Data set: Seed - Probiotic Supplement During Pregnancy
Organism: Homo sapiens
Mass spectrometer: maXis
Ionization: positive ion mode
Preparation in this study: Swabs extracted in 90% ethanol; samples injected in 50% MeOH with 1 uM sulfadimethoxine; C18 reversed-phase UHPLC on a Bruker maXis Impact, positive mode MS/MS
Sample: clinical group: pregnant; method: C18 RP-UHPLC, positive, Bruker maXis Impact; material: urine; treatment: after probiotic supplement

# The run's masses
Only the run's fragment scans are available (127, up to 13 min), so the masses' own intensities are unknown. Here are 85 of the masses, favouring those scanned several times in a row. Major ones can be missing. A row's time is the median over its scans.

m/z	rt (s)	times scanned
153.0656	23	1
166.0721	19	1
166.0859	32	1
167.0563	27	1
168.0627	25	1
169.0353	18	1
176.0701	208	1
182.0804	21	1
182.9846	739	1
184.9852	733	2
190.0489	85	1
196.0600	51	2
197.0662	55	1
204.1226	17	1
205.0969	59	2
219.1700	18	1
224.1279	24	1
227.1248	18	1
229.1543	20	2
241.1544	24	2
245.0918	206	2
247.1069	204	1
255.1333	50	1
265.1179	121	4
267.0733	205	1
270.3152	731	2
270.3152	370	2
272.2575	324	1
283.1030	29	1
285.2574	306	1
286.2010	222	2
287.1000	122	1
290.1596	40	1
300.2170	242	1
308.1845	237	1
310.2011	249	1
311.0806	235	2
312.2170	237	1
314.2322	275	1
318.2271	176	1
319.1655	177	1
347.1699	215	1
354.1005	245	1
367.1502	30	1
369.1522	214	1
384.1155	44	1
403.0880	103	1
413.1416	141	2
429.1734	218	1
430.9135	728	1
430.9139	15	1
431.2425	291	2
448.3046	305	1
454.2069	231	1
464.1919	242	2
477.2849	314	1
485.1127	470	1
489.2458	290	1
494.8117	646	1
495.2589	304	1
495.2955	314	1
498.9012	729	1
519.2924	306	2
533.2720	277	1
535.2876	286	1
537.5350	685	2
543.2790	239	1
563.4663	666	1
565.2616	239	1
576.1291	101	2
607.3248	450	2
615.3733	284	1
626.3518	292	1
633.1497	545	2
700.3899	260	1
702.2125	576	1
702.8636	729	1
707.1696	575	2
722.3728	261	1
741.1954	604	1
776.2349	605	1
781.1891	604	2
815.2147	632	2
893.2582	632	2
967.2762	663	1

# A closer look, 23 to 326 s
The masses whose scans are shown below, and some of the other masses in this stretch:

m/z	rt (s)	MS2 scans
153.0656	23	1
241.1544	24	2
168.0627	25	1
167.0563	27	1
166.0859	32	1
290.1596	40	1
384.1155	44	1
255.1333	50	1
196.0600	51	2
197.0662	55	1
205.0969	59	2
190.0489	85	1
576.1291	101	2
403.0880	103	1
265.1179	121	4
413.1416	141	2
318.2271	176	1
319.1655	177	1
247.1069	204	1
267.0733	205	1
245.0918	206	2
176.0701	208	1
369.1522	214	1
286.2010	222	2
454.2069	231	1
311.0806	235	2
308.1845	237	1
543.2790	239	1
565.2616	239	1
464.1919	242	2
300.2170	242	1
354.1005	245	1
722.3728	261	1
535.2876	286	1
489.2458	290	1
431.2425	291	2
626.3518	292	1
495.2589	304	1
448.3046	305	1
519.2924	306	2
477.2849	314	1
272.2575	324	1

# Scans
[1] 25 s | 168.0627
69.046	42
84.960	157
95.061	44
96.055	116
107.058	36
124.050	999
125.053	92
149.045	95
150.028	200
Tentatively 4-acetamidobutanoate, CC(=O)NCCCC(=O)O (C6H11NO3, [M+Na]+). This ion alone may not settle the call.

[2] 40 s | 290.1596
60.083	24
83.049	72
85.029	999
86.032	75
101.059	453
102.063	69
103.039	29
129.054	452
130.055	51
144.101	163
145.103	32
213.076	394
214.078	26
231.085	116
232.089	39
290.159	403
Mass differences fit C3H9N to 231.085, C6H10O4 to 144.101. Tentatively the lipid CAR 6:1;O2 (C13H23NO6, [M+H]+).

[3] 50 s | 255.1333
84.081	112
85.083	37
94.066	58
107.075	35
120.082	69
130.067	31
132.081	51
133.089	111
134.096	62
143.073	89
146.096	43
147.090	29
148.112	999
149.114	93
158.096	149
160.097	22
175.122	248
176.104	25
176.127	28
C12H19N2O4+; most likely C12H18N2O4 as [M+H]+. No structure assigned.

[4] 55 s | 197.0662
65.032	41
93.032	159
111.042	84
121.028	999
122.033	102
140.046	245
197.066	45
The ion is C9H10NO4+. What was isolated is the M+1 isotope of that ion.

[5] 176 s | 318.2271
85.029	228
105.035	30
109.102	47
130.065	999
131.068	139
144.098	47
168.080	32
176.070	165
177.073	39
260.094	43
Fragments with one fitting formula: 85.029 C4H5O2+. Ranked ion formulas (unconfirmed): C16H32NO5+, score 0.43.

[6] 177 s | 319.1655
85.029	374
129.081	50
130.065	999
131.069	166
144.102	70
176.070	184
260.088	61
Tentatively C[N+](C)(C)CC(CC(=O)[O-])OC(=O)Cc1c[nH]c2ccccc12 (C17H22N2O4, [M+H]+).
Candidates for C17H22N2O4 [M+H]+, with the chance of each: 0.64 C[N+](C)(C)CC(CC(=O)[O-])OC(=O)Cc1c[nH]c2ccccc12; 0.36 none of these

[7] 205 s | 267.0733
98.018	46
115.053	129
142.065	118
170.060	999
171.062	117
Tentative composition C13H12N2NaO3+.
Candidates for C13H12N2O3 [M+Na]+, with the chance of each: 0.15 2-[3-(1H-indol-2-yl)prop-2-enoylamino]acetic acid, O=C(O)CNC(=O)C=Cc1cc2ccccc2[nH]1; 0.05 Indolyl-3-acryloylglycine, O=C(O)CNC(=O)C=Cc1c[nH]c2ccccc12; 0.80 none of these

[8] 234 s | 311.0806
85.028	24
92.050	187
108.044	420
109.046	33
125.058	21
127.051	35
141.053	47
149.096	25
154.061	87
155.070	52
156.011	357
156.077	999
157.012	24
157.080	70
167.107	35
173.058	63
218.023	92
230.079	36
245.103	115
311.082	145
Likely Sulfadimethoxine, COc1cc(NS(=O)(=O)c2ccc(N)cc2)nc(OC)n1 (C12H14N4O4S, [M+H]+).
Candidates for C12H14N4O4S [M+H]+, with the chance of each: 0.79 Sulfadimethoxine, COc1cc(NS(=O)(=O)c2ccc(N)cc2)nc(OC)n1; 0.09 sulphamoprine, COc1cc(OC)nc(NS(=O)(=O)c2ccc(N)cc2)n1; 0.05 Sulfadoxine, COc1ncnc(NS(=O)(=O)c2ccc(N)cc2)c1OC; 0.07 none of these

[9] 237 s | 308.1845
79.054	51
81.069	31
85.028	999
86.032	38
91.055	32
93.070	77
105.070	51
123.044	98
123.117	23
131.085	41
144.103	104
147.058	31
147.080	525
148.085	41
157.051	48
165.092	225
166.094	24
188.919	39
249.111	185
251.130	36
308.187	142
Mass differences fit C3H9N to 249.111. C17H26NO4+; most likely C17H25NO4 as [M+H]+. No structure assigned.

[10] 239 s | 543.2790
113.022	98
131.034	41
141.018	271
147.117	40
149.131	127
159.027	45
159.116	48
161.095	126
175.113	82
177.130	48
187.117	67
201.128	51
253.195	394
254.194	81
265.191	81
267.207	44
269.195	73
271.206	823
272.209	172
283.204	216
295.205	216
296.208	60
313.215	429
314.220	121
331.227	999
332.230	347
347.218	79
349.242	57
C27H43O11+; most likely C27H42O11 as [M+H]+. No structure assigned.
Candidates for C27H42O11 [M+H]+, with the chance of each: 0.23 CC12CCC(OC3OC(C(=O)O)C(O)C(O)C3O)CC1CCC1C2C(=O)CC2(C)C1CCC2(O)C(O)CO; 0.13 Cortolone-3-glucuronide, CC12CC(OC3OC(C(=O)O)C(O)C(O)C3O)CCC1CCC1C2C(=O)CC2(C)C1CCC2(O)C(O)CO; 0.05 CC12CCC(O)CC1CCC1C2C(O)CC2(C)C1CCC2(O)C(=O)COC1OC(C(=O)O)C(O)C(O)C1O; 0.59 none of these

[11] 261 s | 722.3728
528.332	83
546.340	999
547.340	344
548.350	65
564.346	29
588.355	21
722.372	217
Mass differences fit C6H8O6 to 546.340. C35H57NNaO13+; most likely C35H57NO13 as [M+Na]+. No structure assigned. This ion alone may not settle the call.

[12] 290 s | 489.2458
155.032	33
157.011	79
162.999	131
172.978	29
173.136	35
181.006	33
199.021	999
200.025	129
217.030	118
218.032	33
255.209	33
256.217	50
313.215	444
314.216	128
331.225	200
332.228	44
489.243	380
Mass differences fit C6H8O6 to 313.215. Likely Androsterone glucuronide, CC12CCC3C(CCC4CC(OC5OC(C(=O)O)C(O)C(O)C5O)CCC43C)C1CCC2=O or a close isomer (C25H38O8, [M+Na]+).

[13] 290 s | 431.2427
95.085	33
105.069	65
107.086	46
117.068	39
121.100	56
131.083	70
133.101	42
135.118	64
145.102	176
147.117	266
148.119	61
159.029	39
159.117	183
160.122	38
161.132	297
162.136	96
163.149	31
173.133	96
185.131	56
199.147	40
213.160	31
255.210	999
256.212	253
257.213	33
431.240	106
Mass differences fit C6H8O6 to 255.210. Likely Androsterone glucuronide, CC12CCC3C(CCC4CC(OC5OC(C(=O)O)C(O)C(O)C5O)CCC43C)C1CCC2=O or a close isomer (C25H38O8, [M+H-2H2O]+).

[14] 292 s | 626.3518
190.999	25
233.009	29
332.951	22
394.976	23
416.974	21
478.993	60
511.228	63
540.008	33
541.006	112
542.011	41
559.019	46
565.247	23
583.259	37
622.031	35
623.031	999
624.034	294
Tentative composition C32H52NO11+. A better scan would help confirm this. Some main peaks are unassigned, so the spectrum may be mixed.

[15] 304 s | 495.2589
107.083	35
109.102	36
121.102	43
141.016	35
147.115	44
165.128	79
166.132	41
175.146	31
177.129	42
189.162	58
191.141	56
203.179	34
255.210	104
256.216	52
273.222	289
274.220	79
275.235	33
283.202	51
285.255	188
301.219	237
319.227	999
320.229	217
Mass differences fit C6H8O6 to 319.227. Tentative composition C26H39O9+.
Candidates for C26H38O9 [M+H]+, with the chance of each: 0.11 CC12CCC3C(CCC4C(C)(C(=O)OC5OC(C(=O)O)C(O)C(O)C5O)CCCC34C)(CC1=O)C2 (in silico); 0.89 none of these

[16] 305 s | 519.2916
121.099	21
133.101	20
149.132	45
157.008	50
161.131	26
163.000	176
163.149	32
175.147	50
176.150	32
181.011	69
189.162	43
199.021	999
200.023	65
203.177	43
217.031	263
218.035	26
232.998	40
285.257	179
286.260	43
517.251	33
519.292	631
Likely Pregnanediol glucuronide, CC(O)C1CCC2C3CCC4CC(OC5OC(C(=O)O)C(O)C(O)C5O)CCC4(C)C3CCC12C or a close isomer (C27H44O8, [M+Na]+).

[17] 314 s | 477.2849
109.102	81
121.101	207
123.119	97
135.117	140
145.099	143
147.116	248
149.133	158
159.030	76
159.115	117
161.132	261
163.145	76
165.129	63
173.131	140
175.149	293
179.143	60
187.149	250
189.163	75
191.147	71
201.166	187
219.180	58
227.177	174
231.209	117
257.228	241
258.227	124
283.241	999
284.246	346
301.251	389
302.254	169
Mass differences fit C6H8O6 to 301.251. Tentative composition C27H41O7+.

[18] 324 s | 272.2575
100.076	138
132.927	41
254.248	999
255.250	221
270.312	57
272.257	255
Mass differences fit H2O to 254.248. C16H34NO2+; most likely C16H33NO2 as [M+H]+. No structure assigned.
Candidates for C16H33NO2 [M+H]+, with the chance of each: 0.11 CCCCCCCCCCCCN1CCOC(O)C1 (in silico); 0.89 none of these

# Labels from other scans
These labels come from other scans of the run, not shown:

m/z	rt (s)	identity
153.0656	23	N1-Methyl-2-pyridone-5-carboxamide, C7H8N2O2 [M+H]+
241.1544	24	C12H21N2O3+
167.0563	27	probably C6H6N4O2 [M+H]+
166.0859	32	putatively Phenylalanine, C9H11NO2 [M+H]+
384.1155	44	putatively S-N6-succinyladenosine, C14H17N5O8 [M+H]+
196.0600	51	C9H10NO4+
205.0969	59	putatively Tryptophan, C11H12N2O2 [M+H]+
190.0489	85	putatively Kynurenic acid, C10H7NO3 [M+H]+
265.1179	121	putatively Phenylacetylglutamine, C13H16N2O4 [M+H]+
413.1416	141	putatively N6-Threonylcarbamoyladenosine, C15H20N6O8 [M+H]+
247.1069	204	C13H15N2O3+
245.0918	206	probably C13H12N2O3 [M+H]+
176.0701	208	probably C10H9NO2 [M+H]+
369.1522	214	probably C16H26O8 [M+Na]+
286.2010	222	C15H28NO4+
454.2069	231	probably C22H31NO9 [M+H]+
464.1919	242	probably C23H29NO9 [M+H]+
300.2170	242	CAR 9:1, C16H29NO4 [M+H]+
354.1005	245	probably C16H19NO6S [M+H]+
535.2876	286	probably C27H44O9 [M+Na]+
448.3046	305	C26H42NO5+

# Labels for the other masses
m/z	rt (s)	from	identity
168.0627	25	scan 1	tentatively 4-acetamidobutanoate, C6H11NO3 [M+Na]+
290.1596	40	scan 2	tentatively CAR 6:1;O2, C13H23NO6 [M+H]+
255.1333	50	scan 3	probably C12H18N2O4 [M+H]+
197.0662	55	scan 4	perhaps an isotope peak of C9H10NO4+
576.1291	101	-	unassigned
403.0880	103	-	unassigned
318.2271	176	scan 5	unassigned
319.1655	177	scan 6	tentatively C[N+](C)(C)CC(CC(=O)[O-])OC(=O)Cc1c[nH]c2ccccc12, C17H22N2O4 [M+H]+
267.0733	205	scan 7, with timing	probably [M+Na]+ of the molecule that gives 245.0918 (C13H12N2O3)
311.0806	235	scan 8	likely Sulfadimethoxine, C12H14N4O4S [M+H]+, often an added standard
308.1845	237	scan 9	probably C17H25NO4 [M+H]+
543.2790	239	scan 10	probably C27H42O11 [M+H]+
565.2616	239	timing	probably [M+Na]+ of the molecule that gives 543.2790 (C27H42O11)
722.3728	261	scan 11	probably C35H57NO13 [M+Na]+
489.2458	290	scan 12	likely Androsterone glucuronide or an isomer, C25H38O8 [M+Na]+
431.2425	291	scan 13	likely Androsterone glucuronide or an isomer, C25H38O8 [M+H-2H2O]+
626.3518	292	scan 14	tentatively C32H52NO11+ (the spectrum may be mixed)
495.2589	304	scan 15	tentatively C26H39O9+
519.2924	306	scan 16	likely Pregnanediol glucuronide or an isomer, C27H44O8 [M+Na]+
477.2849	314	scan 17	tentatively C27H41O7+
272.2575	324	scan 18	probably C16H33NO2 [M+H]+

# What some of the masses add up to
- At 206 s, 2 masses probably come from one molecule, C13H12N2O3: 245.0918 [M+H]+ and 267.0733 [M+Na]+.
- At 239 s, 2 masses probably come from one molecule, C27H42O11: 543.2790 [M+H]+ and 565.2616 [M+Na]+.